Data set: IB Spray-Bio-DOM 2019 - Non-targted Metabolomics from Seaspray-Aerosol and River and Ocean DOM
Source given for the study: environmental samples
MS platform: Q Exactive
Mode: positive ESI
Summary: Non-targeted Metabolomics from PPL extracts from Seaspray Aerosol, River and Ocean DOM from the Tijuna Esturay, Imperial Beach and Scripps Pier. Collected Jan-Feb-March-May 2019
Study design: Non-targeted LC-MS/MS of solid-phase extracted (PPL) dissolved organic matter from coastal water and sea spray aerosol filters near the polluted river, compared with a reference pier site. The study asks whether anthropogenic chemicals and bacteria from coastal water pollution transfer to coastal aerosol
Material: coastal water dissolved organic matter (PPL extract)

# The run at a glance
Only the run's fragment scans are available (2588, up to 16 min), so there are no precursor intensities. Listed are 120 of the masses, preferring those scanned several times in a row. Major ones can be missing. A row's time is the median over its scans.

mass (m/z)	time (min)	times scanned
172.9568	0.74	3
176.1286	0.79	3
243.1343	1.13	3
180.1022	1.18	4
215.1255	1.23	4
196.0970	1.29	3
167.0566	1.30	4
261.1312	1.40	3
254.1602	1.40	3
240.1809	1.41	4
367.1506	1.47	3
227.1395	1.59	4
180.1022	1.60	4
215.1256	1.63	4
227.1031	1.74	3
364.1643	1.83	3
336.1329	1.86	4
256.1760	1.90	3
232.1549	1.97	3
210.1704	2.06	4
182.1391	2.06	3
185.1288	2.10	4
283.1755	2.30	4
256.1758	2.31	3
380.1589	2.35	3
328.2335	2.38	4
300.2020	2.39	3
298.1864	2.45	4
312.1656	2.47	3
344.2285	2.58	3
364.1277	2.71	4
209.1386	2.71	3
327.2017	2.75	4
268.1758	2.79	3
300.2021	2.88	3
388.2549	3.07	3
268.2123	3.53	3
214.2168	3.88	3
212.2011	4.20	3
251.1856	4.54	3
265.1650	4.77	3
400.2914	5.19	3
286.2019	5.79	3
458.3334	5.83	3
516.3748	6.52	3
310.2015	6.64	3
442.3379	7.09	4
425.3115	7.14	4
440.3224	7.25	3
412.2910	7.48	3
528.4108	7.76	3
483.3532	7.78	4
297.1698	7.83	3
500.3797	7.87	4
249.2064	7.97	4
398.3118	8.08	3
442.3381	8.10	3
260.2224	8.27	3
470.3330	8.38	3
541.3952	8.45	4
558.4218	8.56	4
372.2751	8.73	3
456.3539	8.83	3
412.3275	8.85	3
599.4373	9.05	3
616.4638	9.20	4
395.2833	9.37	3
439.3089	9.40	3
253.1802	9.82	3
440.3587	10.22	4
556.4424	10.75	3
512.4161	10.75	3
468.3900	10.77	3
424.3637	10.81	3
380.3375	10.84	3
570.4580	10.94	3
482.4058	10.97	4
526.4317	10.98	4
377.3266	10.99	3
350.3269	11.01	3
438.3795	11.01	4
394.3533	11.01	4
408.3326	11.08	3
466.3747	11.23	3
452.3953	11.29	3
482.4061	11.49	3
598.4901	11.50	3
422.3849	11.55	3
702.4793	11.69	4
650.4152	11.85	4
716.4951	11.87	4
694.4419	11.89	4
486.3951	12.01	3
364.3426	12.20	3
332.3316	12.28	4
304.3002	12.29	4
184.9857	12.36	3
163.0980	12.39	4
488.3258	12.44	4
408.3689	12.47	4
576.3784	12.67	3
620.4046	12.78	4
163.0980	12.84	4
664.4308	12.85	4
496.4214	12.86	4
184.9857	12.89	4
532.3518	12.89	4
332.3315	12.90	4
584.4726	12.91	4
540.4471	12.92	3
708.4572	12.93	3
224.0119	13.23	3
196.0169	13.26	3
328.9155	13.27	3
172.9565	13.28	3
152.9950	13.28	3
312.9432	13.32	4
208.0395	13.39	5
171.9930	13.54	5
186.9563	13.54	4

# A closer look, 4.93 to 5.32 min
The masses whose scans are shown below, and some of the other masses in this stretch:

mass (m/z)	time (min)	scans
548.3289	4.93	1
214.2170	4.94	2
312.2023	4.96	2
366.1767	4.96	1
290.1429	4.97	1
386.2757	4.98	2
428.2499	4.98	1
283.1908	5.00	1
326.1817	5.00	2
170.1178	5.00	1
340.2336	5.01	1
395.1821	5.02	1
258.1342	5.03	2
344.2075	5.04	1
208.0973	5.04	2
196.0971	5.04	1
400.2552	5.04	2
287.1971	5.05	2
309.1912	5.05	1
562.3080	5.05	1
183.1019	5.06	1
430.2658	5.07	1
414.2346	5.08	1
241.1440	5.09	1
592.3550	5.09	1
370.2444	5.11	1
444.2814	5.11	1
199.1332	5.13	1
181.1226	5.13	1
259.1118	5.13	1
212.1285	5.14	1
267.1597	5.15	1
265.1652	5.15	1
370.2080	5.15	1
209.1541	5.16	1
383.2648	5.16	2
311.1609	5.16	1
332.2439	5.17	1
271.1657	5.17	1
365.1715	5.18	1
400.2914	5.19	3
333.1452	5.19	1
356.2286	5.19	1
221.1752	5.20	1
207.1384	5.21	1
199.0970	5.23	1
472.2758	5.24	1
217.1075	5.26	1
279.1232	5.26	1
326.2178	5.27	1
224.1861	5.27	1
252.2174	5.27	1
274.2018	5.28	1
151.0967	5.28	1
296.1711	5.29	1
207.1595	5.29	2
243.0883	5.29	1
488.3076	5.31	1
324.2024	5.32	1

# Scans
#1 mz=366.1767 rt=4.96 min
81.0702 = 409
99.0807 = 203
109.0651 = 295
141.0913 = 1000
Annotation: Tentative formulas, best first: C15H28NO9+, score 0.66. Assuming C15H28NO9+: assigned ions: 141.0913 C8H13O2+, 109.0651 C7H9O+, 99.0807 C6H11O+, 81.0702 C6H9+.

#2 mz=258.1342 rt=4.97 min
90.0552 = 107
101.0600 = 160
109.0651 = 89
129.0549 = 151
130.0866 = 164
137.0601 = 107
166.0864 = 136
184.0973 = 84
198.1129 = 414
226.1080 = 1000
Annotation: Composition C12H20NO5+; not identified further.
Assigned peaks: 90.0552: C3H8NO2+ | 101.0600: C5H9O2+ | 109.0651: C7H9O+ | 129.0549: C6H9O3+ | 130.0866: C6H12NO2+ | 137.0601: C8H9O2+ | 166.0864: C9H12NO2+ | 184.0973: C9H14NO3+ | 198.1129: C10H16NO3+ | 226.1080: C11H16NO4+

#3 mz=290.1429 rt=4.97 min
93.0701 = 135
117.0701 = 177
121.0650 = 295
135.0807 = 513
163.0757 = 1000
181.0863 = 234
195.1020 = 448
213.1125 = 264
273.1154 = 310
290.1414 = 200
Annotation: Neutral losses: NH3 to 273.1154. Tentative formulas, best first: C13H24NO4S+, score 0.75. Assuming C13H24NO4S+: fragment formulas: 273.1154 C13H21O4S+, 213.1125 C11H17O4+, 195.1020 C11H15O3+, 181.0863 C10H13O3+, 163.0757 C10H11O2+, 135.0807 C9H11O+, 121.0650 C8H9O+, 117.0701 C9H9+, 93.0701 C7H9+.

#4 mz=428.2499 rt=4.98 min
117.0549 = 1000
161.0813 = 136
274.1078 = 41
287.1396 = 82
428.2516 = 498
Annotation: Ion C18H38NO10+, likely [M+NH4]+ of C18H34O10; structure open.
Chance of each structure for C18H34O10 [M+NH4]+: CCOC(=O)CCOCCOCCOCCOCCOCCOCC(=O)OC 51% | not listed 49%
Assigned peaks: 117.0549: C5H9O3+ | 161.0813: C7H13O4+ | 428.2516: C18H38NO10+ precursor

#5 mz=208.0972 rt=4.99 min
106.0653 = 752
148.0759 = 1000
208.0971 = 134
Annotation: Ion C11H14NO3+, likely [M+H]+ of C11H13NO3; structure open.
Assigned peaks: 106.0653: C7H8N+ | 148.0759: C9H10NO+ | 208.0971: C11H14NO3+ precursor

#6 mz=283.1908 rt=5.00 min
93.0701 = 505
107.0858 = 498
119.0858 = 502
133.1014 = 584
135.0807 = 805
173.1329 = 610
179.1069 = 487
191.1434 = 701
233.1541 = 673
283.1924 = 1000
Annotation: Composition C16H27O4+; not identified further.
Assigned peaks: 93.0701: C7H9+ | 107.0858: C8H11+ | 119.0858: C9H11+ | 133.1014: C10H13+ | 135.0807: C9H11O+ | 173.1329: C13H17+ | 179.1069: C11H15O2+ | 191.1434: C13H19O+ | 233.1541: C15H21O2+ | 283.1924: C16H27O4+ precursor

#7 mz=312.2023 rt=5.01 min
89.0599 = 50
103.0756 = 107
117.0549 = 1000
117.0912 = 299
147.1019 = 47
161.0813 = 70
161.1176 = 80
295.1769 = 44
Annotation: Ion C13H30NO7+, likely [M+NH4]+ of C13H26O7; structure open. Class: Carboxylic acids and derivatives.
Chance of each structure for C13H26O7 [M+NH4]+: CCOCCOCCOCCOCCOCC(=O)OC 23% | CCOC(=O)COCCOCCOCCOCCOC 6% | not listed 71%
Assigned peaks: 89.0599: C4H9O2+ | 103.0756: C5H11O2+ | 117.0549: C5H9O3+ | 117.0912: C6H13O2+ | 147.1019: C7H15O3+ | 161.0813: C7H13O4+ | 161.1176: C8H17O3+

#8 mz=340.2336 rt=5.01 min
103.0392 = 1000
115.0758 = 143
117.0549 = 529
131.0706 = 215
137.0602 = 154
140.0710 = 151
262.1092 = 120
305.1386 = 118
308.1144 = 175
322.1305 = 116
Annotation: Ion C15H34NO7+, likely [M+NH4]+ of C15H30O7; structure open. This scan alone may not settle the call.
Assigned peaks: 103.0392: C4H7O3+ | 115.0758: C6H11O2+ | 117.0549: C5H9O3+ | 131.0706: C6H11O3+ | 137.0602: C8H9O2+

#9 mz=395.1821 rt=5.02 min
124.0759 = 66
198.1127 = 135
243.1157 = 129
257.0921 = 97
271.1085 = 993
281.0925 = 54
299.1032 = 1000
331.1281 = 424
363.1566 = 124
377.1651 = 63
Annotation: Best ion formula, uncertain: C19H27N2O7+. Another ion of the same compound would help confirm this.

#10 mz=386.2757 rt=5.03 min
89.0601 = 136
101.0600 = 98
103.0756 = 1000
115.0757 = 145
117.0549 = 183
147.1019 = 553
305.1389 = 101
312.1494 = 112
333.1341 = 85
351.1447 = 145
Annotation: Ion C17H40NO8+, likely [M+NH4]+ of C17H36O8; structure open. Class: Organooxygen compounds.
Chance of each structure for C17H36O8 [M+NH4]+: 1,3-bis[2-[2-(2-methoxyethoxy)ethoxy]ethoxy]propane, COCCOCCOCCOCCCOCCOCCOCCOC 7% | CCOCCOCCOCCOCCOCCOCCOCCOC 7% | not listed 86%
Assigned peaks: 89.0601: C4H9O2+ | 101.0600: C5H9O2+ | 103.0756: C5H11O2+ | 115.0757: C6H11O2+ | 117.0549: C5H9O3+ | 147.1019: C7H15O3+

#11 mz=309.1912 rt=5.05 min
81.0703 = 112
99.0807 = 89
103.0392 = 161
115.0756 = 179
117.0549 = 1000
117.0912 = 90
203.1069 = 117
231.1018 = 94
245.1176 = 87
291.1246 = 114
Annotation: Ion C14H29O7+, likely [M+H]+ of C14H28O7; structure open. This scan alone may not settle the call.
Assigned peaks: 81.0703: C6H9+ | 99.0807: C6H11O+ | 103.0392: C4H7O3+ | 115.0756: C6H11O2+ | 117.0549: C5H9O3+ | 117.0912: C6H13O2+

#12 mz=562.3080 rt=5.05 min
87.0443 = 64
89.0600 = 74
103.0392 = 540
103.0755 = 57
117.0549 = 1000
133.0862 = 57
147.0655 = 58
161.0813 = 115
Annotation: [M+NH4]+ of C23H44O14; best candidate, uncertain: COC(=O)COCCOCCOCCOCCOCCOCCOCCOCCOCCOCC(=O)O. Class: Carboxylic acids and derivatives.
Chance of each structure for C23H44O14 [M+NH4]+: COC(=O)COCCOCCOCCOCCOCCOCCOCCOCCOCCOCC(=O)O 63% | not listed 37%
Assigned peaks: 87.0443: C4H7O2+ | 89.0600: C4H9O2+ | 103.0392: C4H7O3+ | 103.0755: C5H11O2+ | 117.0549: C5H9O3+ | 133.0862: C6H13O3+ | 147.0655: C6H11O4+ | 161.0813: C7H13O4+

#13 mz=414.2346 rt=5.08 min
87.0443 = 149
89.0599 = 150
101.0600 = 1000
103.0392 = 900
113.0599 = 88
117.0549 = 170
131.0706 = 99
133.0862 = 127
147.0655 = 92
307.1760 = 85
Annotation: Ion C17H36NO10+, likely [M+NH4]+ of C17H32O10; structure open.
Assigned peaks: 87.0443: C4H7O2+ | 89.0599: C4H9O2+ | 101.0600: C5H9O2+ | 103.0392: C4H7O3+ | 113.0599: C6H9O2+ | 117.0549: C5H9O3+ | 131.0706: C6H11O3+ | 133.0862: C6H13O3+ | 147.0655: C6H11O4+ | 307.1760: C14H27O7+

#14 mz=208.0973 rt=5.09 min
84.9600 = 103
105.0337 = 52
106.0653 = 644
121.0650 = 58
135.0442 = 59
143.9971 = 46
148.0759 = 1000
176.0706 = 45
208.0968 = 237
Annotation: Ion C11H14NO3+, likely [M+H]+ of C11H13NO3; structure open.
Assigned peaks: 105.0337: C7H5O+ | 106.0653: C7H8N+ | 121.0650: C8H9O+ | 135.0442: C8H7O2+ | 148.0759: C9H10NO+ | 176.0706: C10H10NO2+ | 208.0968: C11H14NO3+ precursor

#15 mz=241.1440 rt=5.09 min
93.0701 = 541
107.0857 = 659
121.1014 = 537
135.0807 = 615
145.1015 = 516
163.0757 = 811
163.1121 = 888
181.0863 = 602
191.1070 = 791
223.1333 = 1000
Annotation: Ion C13H21O4+, likely [M+H]+ of C13H20O4; structure open.
Assigned peaks: 93.0701: C7H9+ | 107.0857: C8H11+ | 121.1014: C9H13+ | 135.0807: C9H11O+ | 145.1015: C11H13+ | 163.0757: C10H11O2+ | 163.1121: C11H15O+ | 181.0863: C10H13O3+ | 191.1070: C12H15O2+ | 223.1333: C13H19O3+

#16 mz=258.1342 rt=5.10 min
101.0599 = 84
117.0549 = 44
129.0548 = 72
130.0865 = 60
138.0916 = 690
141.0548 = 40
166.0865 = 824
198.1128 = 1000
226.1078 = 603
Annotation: Composition C12H20NO5+; not identified further.
Assigned peaks: 101.0599: C5H9O2+ | 117.0549: C5H9O3+ | 129.0548: C6H9O3+ | 130.0865: C6H12NO2+ | 138.0916: C8H12NO+ | 141.0548: C7H9O3+ | 166.0865: C9H12NO2+ | 198.1128: C10H16NO3+ | 226.1078: C11H16NO4+

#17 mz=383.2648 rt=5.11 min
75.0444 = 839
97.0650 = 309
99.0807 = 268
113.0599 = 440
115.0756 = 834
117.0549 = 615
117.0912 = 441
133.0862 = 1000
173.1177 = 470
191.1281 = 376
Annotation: Ion C18H39O8+, likely [M+H]+ of C18H38O8; structure open. Class: Organooxygen compounds.
Assigned peaks: 75.0444: C3H7O2+ | 97.0650: C6H9O+ | 99.0807: C6H11O+ | 113.0599: C6H9O2+ | 115.0756: C6H11O2+ | 117.0549: C5H9O3+ | 117.0912: C6H13O2+ | 133.0862: C6H13O3+ | 173.1177: C9H17O3+ | 191.1281: C9H19O4+

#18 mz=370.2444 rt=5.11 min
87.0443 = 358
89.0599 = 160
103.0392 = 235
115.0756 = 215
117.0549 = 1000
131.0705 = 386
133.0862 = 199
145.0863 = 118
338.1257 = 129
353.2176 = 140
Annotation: Ion C16H36NO8+, likely [M+NH4]+ of C16H32O8; structure open.
Assigned peaks: 87.0443: C4H7O2+ | 89.0599: C4H9O2+ | 103.0392: C4H7O3+ | 115.0756: C6H11O2+ | 117.0549: C5H9O3+ | 131.0705: C6H11O3+ | 133.0862: C6H13O3+ | 145.0863: C7H13O3+ | 353.2176: C16H33O8+

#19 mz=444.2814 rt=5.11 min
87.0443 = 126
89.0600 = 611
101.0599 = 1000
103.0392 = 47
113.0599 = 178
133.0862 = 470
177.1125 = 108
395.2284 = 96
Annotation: Ion C19H42NO10+, likely [M+NH4]+ of C19H38O10; structure open.
Chance of each structure for C19H38O10 [M+NH4]+: COC(=O)CCCOCCOCCOCCOCCOCCOCCOCCO (in silico) 7% | CCOC(=O)CCOCCOCCOCCOCCOCCOCCOCCO 6% | not listed 87%
Assigned peaks: 87.0443: C4H7O2+ | 89.0600: C4H9O2+ | 101.0599: C5H9O2+ | 103.0392: C4H7O3+ | 113.0599: C6H9O2+ | 133.0862: C6H13O3+ | 177.1125: C8H17O4+ | 395.2284: C18H35O9+

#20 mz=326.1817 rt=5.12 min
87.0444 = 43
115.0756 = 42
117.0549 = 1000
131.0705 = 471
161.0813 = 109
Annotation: Tentatively COC(=O)CCOCCOCCOCCOCC(=O)OC or a related isomer (C13H24O8, [M+NH4]+). Class: Carboxylic acids and derivatives.
Chance of each structure for C13H24O8 [M+NH4]+: COC(=O)CCOCCOCCOCCOCC(=O)OC 18% | COC(=O)COCCOCCOCCOCCOCC=O 15% | COC(=O)CCOCCOCCOCCOCCC(=O)O 4% | not listed 63%
Assigned peaks: 87.0444: C4H7O2+ | 115.0756: C6H11O2+ | 117.0549: C5H9O3+ | 131.0705: C6H11O3+ | 161.0813: C7H13O4+

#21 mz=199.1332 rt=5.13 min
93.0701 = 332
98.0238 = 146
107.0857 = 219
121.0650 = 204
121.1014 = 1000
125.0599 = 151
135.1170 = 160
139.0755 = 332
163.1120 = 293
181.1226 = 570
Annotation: Composition C11H19O3+; not identified further.
Assigned peaks: 93.0701: C7H9+ | 107.0857: C8H11+ | 121.0650: C8H9O+ | 121.1014: C9H13+ | 125.0599: C7H9O2+ | 135.1170: C10H15+ | 139.0755: C8H11O2+ | 163.1120: C11H15O+ | 181.1226: C11H17O2+

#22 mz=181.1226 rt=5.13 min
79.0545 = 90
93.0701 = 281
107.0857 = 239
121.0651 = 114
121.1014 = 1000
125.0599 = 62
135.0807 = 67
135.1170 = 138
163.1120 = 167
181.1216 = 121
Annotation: Composition C11H17O2+; not identified further.
Assigned peaks: 79.0545: C6H7+ | 93.0701: C7H9+ | 107.0857: C8H11+ | 121.0651: C8H9O+ | 121.1014: C9H13+ | 125.0599: C7H9O2+ | 135.0807: C9H11O+ | 135.1170: C10H15+ | 163.1120: C11H15O+ | 181.1216: C11H17O2+ precursor

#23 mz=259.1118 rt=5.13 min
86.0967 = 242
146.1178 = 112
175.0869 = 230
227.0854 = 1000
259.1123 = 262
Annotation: C11H18N2O3S, [M+H]+: COC(=O)CCCCC1SCC2NC(=O)NC21 or an isomer (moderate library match). (Organoheterocyclic compounds > Biotin and derivatives).
Assigned peaks: 227.0854: C10H15N2O2S+ | 259.1123: C11H19N2O3S+ precursor

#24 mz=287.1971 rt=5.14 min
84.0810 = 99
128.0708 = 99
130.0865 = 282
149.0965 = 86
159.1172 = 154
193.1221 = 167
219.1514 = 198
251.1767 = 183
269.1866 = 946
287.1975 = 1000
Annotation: Best ion formula, uncertain: C14H27N2O4+. This scan alone may not settle the call.
Assigned peaks: 84.0810: C5H10N+ | 128.0708: C6H10NO2+ | 130.0865: C6H12NO2+ | 149.0965: C10H13O+ | 159.1172: C12H15+ | 193.1221: C12H17O2+ | 251.1767: C14H23N2O2+ | 269.1866: C14H25N2O3+ | 287.1975: C14H27N2O4+ precursor

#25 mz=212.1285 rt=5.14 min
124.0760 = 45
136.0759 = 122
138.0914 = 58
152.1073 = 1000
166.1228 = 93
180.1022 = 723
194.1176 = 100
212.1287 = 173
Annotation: Composition C11H18NO3+; not identified further.
Assigned peaks: 124.0760: C7H10NO+ | 136.0759: C8H10NO+ | 138.0914: C8H12NO+ | 152.1073: C9H14NO+ | 166.1228: C10H16NO+ | 180.1022: C10H14NO2+ | 194.1176: C11H16NO2+ | 212.1287: C11H18NO3+ precursor

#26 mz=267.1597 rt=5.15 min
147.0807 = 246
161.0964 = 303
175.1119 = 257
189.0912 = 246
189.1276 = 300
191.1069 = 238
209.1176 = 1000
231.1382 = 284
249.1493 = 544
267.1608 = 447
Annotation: Composition C15H23O4+; not identified further.
Assigned peaks: 147.0807: C10H11O+ | 161.0964: C11H13O+ | 175.1119: C12H15O+ | 189.0912: C12H13O2+ | 189.1276: C13H17O+ | 191.1069: C12H15O2+ | 209.1176: C12H17O3+ | 231.1382: C15H19O2+ | 249.1493: C15H21O3+ | 267.1608: C15H23O4+ precursor

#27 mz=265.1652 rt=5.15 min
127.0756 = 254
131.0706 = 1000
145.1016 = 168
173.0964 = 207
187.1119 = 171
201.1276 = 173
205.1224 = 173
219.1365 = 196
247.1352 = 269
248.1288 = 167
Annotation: Composition C12H25O6+; not identified further.
Chance of each structure for C12H24O6 [M+H]+: 18-Crown-6, C1COCCOCCOCCOCCOCCO1 19% | CC(O)COC(C)COC(C)COC(C)C(=O)O (in silico) 4% | 2-[2-(2-hydroxypropoxy)propoxy]propyl 2-hydroxypropanoate, CC(O)COC(C)COC(C)COC(=O)C(C)O 3% | not listed 74%
Assigned peaks: 127.0756: C7H11O2+ | 131.0706: C6H11O3+ | 145.1016: C11H13+

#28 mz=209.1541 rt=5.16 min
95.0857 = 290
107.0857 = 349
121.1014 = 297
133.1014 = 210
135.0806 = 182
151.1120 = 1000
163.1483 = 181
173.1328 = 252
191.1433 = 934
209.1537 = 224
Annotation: Composition C13H21O2+; not identified further.
Assigned peaks: 95.0857: C7H11+ | 107.0857: C8H11+ | 121.1014: C9H13+ | 133.1014: C10H13+ | 135.0806: C9H11O+ | 151.1120: C10H15O+ | 163.1483: C12H19+ | 173.1328: C13H17+ | 191.1433: C13H19O+ | 209.1537: C13H21O2+ precursor

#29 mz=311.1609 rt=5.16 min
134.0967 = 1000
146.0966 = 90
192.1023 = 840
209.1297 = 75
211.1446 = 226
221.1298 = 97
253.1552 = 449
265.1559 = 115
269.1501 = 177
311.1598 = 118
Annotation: Best ion formula, uncertain: C15H23N2O5+.
Assigned peaks: 134.0967: C9H12N+ | 146.0966: C10H12N+ | 192.1023: C11H14NO2+ | 209.1297: C11H17N2O2+ | 211.1446: C11H19N2O2+ | 221.1298: C12H17N2O2+ | 253.1552: C13H21N2O3+ | 265.1559: C14H21N2O3+ | 269.1501: C13H21N2O4+ | 311.1598: C15H23N2O5+ precursor

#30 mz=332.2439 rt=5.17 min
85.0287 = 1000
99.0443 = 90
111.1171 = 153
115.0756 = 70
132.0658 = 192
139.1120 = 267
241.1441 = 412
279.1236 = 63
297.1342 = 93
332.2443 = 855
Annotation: acylcarnitine; CAR 10:0;O; C17H33NO5; [M+H]+.
Assigned peaks: 85.0287: C4H5O2+ | 99.0443: C5H7O2+ | 111.1171: C8H15+ | 115.0756: C6H11O2+ | 132.0658: C5H10NO3+ | 139.1120: C9H15O+ | 332.2443: C17H34NO5+ precursor

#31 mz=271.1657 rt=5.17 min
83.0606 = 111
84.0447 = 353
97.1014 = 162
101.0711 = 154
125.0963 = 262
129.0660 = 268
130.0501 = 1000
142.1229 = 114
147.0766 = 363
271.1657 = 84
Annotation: Ion C13H23N2O4+, likely [M+H]+ of C13H22N2O4; structure open. Class: Carboxylic acids and derivatives.
Assigned peaks: 83.0606: C4H7N2+ | 84.0447: C4H6NO+ | 97.1014: C7H13+ | 101.0711: C4H9N2O+ | 125.0963: C8H13O+ | 129.0660: C5H9N2O2+ | 130.0501: C5H8NO3+ | 142.1229: C8H16NO+ | 147.0766: C5H11N2O3+ | 271.1657: C13H23N2O4+ precursor

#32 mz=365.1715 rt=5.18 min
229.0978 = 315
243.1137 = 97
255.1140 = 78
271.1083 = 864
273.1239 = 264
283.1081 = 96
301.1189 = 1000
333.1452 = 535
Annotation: Ion C18H25N2O6+, likely [M+H]+ of C18H24N2O6; structure open.
Assigned peaks: 229.0978: C13H13N2O2+ | 243.1137: C14H15N2O2+ | 255.1140: C15H15N2O2+ | 271.1083: C15H15N2O3+ | 273.1239: C15H17N2O3+ | 283.1081: C16H15N2O3+ | 301.1189: C16H17N2O4+ | 333.1452: C17H21N2O5+

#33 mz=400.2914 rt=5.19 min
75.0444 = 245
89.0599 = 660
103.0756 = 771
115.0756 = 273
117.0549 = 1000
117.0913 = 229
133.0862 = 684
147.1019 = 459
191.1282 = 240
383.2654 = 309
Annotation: Elutes with scan 17, and together they fit one molecule, C18H38O8, as [M+H]+ there and [M+NH4]+ here. The ion is then C18H42NO8+.
Assigned peaks: 75.0444: C3H7O2+ | 89.0599: C4H9O2+ | 103.0756: C5H11O2+ | 115.0756: C6H11O2+ | 117.0549: C5H9O3+ | 117.0913: C6H13O2+ | 133.0862: C6H13O3+ | 147.1019: C7H15O3+ | 191.1282: C9H19O4+ | 383.2654: C18H39O8+

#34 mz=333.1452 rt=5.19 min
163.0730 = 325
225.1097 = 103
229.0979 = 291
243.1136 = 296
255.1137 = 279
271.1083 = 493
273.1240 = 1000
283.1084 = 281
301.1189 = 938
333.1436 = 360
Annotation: Best ion formula, uncertain: C17H21N2O5+. This spectrum alone may not be enough to confirm it.
Assigned peaks: 229.0979: C13H13N2O2+ | 243.1136: C14H15N2O2+ | 255.1137: C15H15N2O2+ | 271.1083: C15H15N2O3+ | 273.1240: C15H17N2O3+ | 283.1084: C16H15N2O3+ | 301.1189: C16H17N2O4+ | 333.1436: C17H21N2O5+ precursor

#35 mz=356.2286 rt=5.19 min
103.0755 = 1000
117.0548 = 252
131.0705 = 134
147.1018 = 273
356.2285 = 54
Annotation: Ion C15H34NO8+, likely [M+NH4]+ of C15H30O8; structure open. Class: Carboxylic acids and derivatives.
Chance of each structure: COCCOCCOCCOCCOCCOCCC(=O)OC as [M+NH4]+ 9% | COCCOCCOCCOCCOCCOCCOCCON as [M+H]+ 3% | not listed 88%
Assigned peaks: 103.0755: C5H11O2+ | 117.0548: C5H9O3+ | 131.0705: C6H11O3+ | 147.1018: C7H15O3+ | 356.2285: C15H34NO8+ precursor

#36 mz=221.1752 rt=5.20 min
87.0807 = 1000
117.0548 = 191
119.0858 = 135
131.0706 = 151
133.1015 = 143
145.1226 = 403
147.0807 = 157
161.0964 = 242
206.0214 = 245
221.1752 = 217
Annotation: Ion C11H25O4+, likely [M+H]+ of C11H24O4; structure open. Class: Organooxygen compounds.
Assigned peaks: 87.0807: C5H11O+ | 117.0548: C5H9O3+ | 119.0858: C9H11+ | 133.1015: C10H13+ | 145.1226: C8H17O2+ | 221.1752: C11H25O4+ precursor

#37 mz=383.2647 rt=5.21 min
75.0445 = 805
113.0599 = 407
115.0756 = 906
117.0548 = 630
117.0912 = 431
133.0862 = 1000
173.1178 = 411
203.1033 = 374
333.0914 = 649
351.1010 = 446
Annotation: Ion C18H39O8+, likely [M+H]+ of C18H38O8; structure open.
Assigned peaks: 75.0445: C3H7O2+ | 113.0599: C6H9O2+ | 115.0756: C6H11O2+ | 117.0548: C5H9O3+ | 117.0912: C6H13O2+ | 133.0862: C6H13O3+ | 173.1178: C9H17O3+

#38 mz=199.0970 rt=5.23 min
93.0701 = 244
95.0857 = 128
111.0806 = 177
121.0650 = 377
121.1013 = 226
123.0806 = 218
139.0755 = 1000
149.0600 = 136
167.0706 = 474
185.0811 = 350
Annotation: Ion C10H15O4+, likely [M+H]+ of C10H14O4; structure open.
Assigned peaks: 93.0701: C7H9+ | 95.0857: C7H11+ | 111.0806: C7H11O+ | 121.0650: C8H9O+ | 121.1013: C9H13+ | 123.0806: C8H11O+ | 139.0755: C8H11O2+ | 149.0600: C9H9O2+ | 167.0706: C9H11O3+ | 185.0811: C9H13O4+

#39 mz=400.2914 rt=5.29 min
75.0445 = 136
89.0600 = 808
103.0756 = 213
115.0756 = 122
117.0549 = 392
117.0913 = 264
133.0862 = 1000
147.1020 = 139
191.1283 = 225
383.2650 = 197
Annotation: Comes out with scan 17, and the two masses fit one molecule, C18H38O8, as [M+H]+ there and [M+NH4]+ here. The ion is then C18H42NO8+.
Assigned peaks: 75.0445: C3H7O2+ | 89.0600: C4H9O2+ | 103.0756: C5H11O2+ | 115.0756: C6H11O2+ | 117.0549: C5H9O3+ | 117.0913: C6H13O2+ | 133.0862: C6H13O3+ | 147.1020: C7H15O3+ | 191.1283: C9H19O4+ | 383.2650: C18H39O8+

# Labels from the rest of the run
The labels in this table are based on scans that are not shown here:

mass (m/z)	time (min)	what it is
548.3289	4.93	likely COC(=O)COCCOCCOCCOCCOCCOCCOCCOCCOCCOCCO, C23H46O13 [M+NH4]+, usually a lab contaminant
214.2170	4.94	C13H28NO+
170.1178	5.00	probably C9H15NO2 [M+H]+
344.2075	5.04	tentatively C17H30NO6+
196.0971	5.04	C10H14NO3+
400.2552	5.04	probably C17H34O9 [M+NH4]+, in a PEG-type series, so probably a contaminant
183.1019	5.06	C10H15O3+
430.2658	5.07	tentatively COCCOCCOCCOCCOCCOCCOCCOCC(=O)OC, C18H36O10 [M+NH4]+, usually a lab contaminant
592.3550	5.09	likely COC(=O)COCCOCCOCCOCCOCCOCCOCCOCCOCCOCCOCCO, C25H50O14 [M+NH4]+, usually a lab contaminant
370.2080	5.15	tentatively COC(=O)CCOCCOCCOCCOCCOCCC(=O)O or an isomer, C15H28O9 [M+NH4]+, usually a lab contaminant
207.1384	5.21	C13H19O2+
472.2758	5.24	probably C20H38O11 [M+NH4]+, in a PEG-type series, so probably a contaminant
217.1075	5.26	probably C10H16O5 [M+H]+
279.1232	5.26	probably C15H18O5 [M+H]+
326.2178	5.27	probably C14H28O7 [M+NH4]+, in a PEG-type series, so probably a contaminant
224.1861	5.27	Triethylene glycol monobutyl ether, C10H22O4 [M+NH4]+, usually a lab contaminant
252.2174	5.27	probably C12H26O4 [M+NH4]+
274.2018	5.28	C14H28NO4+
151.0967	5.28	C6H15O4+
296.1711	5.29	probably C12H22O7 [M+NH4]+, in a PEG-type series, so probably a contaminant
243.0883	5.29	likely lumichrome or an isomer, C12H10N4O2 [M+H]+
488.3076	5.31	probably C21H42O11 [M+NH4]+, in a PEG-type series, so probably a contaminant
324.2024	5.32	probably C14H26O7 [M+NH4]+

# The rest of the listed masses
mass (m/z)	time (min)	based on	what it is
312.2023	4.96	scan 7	probably C13H26O7 [M+NH4]+, in a PEG-type series, so probably a contaminant
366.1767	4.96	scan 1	unknown
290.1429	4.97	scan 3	unknown
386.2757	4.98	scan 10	probably C17H36O8 [M+NH4]+
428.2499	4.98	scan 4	probably C18H34O10 [M+NH4]+, in a PEG-type series, so probably a contaminant
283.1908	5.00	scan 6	C16H27O4+
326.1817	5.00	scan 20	tentatively COC(=O)CCOCCOCCOCCOCC(=O)OC or an isomer, C13H24O8 [M+NH4]+, usually a lab contaminant
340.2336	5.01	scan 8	probably C15H30O7 [M+NH4]+
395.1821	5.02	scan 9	tentatively C19H27N2O7+
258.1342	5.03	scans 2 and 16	C12H20NO5+
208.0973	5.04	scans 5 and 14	probably C11H13NO3 [M+H]+
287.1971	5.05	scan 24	tentatively C14H27N2O4+
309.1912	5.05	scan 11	probably C14H28O7 [M+H]+
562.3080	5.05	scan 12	tentatively COC(=O)COCCOCCOCCOCCOCCOCCOCCOCCOCCOCC(=O)O, C23H44O14 [M+NH4]+, usually a lab contaminant
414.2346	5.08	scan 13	probably C17H32O10 [M+NH4]+, in a PEG-type series, so probably a contaminant
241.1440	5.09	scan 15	probably C13H20O4 [M+H]+
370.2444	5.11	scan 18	probably C16H32O8 [M+NH4]+, in a PEG-type series, so probably a contaminant
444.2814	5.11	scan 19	probably C19H38O10 [M+NH4]+, in a PEG-type series, so probably a contaminant
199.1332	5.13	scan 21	C11H19O3+
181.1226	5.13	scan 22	C11H17O2+
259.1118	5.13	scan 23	tentatively COC(=O)CCCCC1SCC2NC(=O)NC21 or an isomer, C11H18N2O3S [M+H]+
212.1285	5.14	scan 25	C11H18NO3+
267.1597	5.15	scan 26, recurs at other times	C15H23O4+ (perhaps background, or a peak's tail)
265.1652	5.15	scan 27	C12H25O6+
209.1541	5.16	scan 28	C13H21O2+
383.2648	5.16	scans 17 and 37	probably C18H38O8 [M+H]+
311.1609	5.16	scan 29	tentatively C15H23N2O5+
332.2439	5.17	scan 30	CAR 10:0;O, C17H33NO5 [M+H]+
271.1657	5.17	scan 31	probably C13H22N2O4 [M+H]+
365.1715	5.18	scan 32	probably C18H24N2O6 [M+H]+
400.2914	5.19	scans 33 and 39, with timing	probably [M+NH4]+ of the molecule that gives 383.2648 (C18H38O8)
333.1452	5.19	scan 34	tentatively C17H21N2O5+
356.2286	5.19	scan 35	probably C15H30O8 [M+NH4]+, in a PEG-type series, so probably a contaminant
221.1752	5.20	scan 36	probably C11H24O4 [M+H]+
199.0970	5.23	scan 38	probably C10H14O4 [M+H]+
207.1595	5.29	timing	probably [M+H]+ of the molecule that gives 224.1861 (Triethylene glycol monobutyl ether), usually a lab contaminant

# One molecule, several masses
- At 5.16 min, 2 masses probably come from one molecule, C18H38O8: 383.2648 [M+H]+ and 400.2914 [M+NH4]+.
- At 5.27 min, 2 masses probably come from one molecule, Triethylene glycol monobutyl ether (C10H22O4), usually a lab contaminant: 224.1861 [M+NH4]+ and 207.1595 [M+H]+.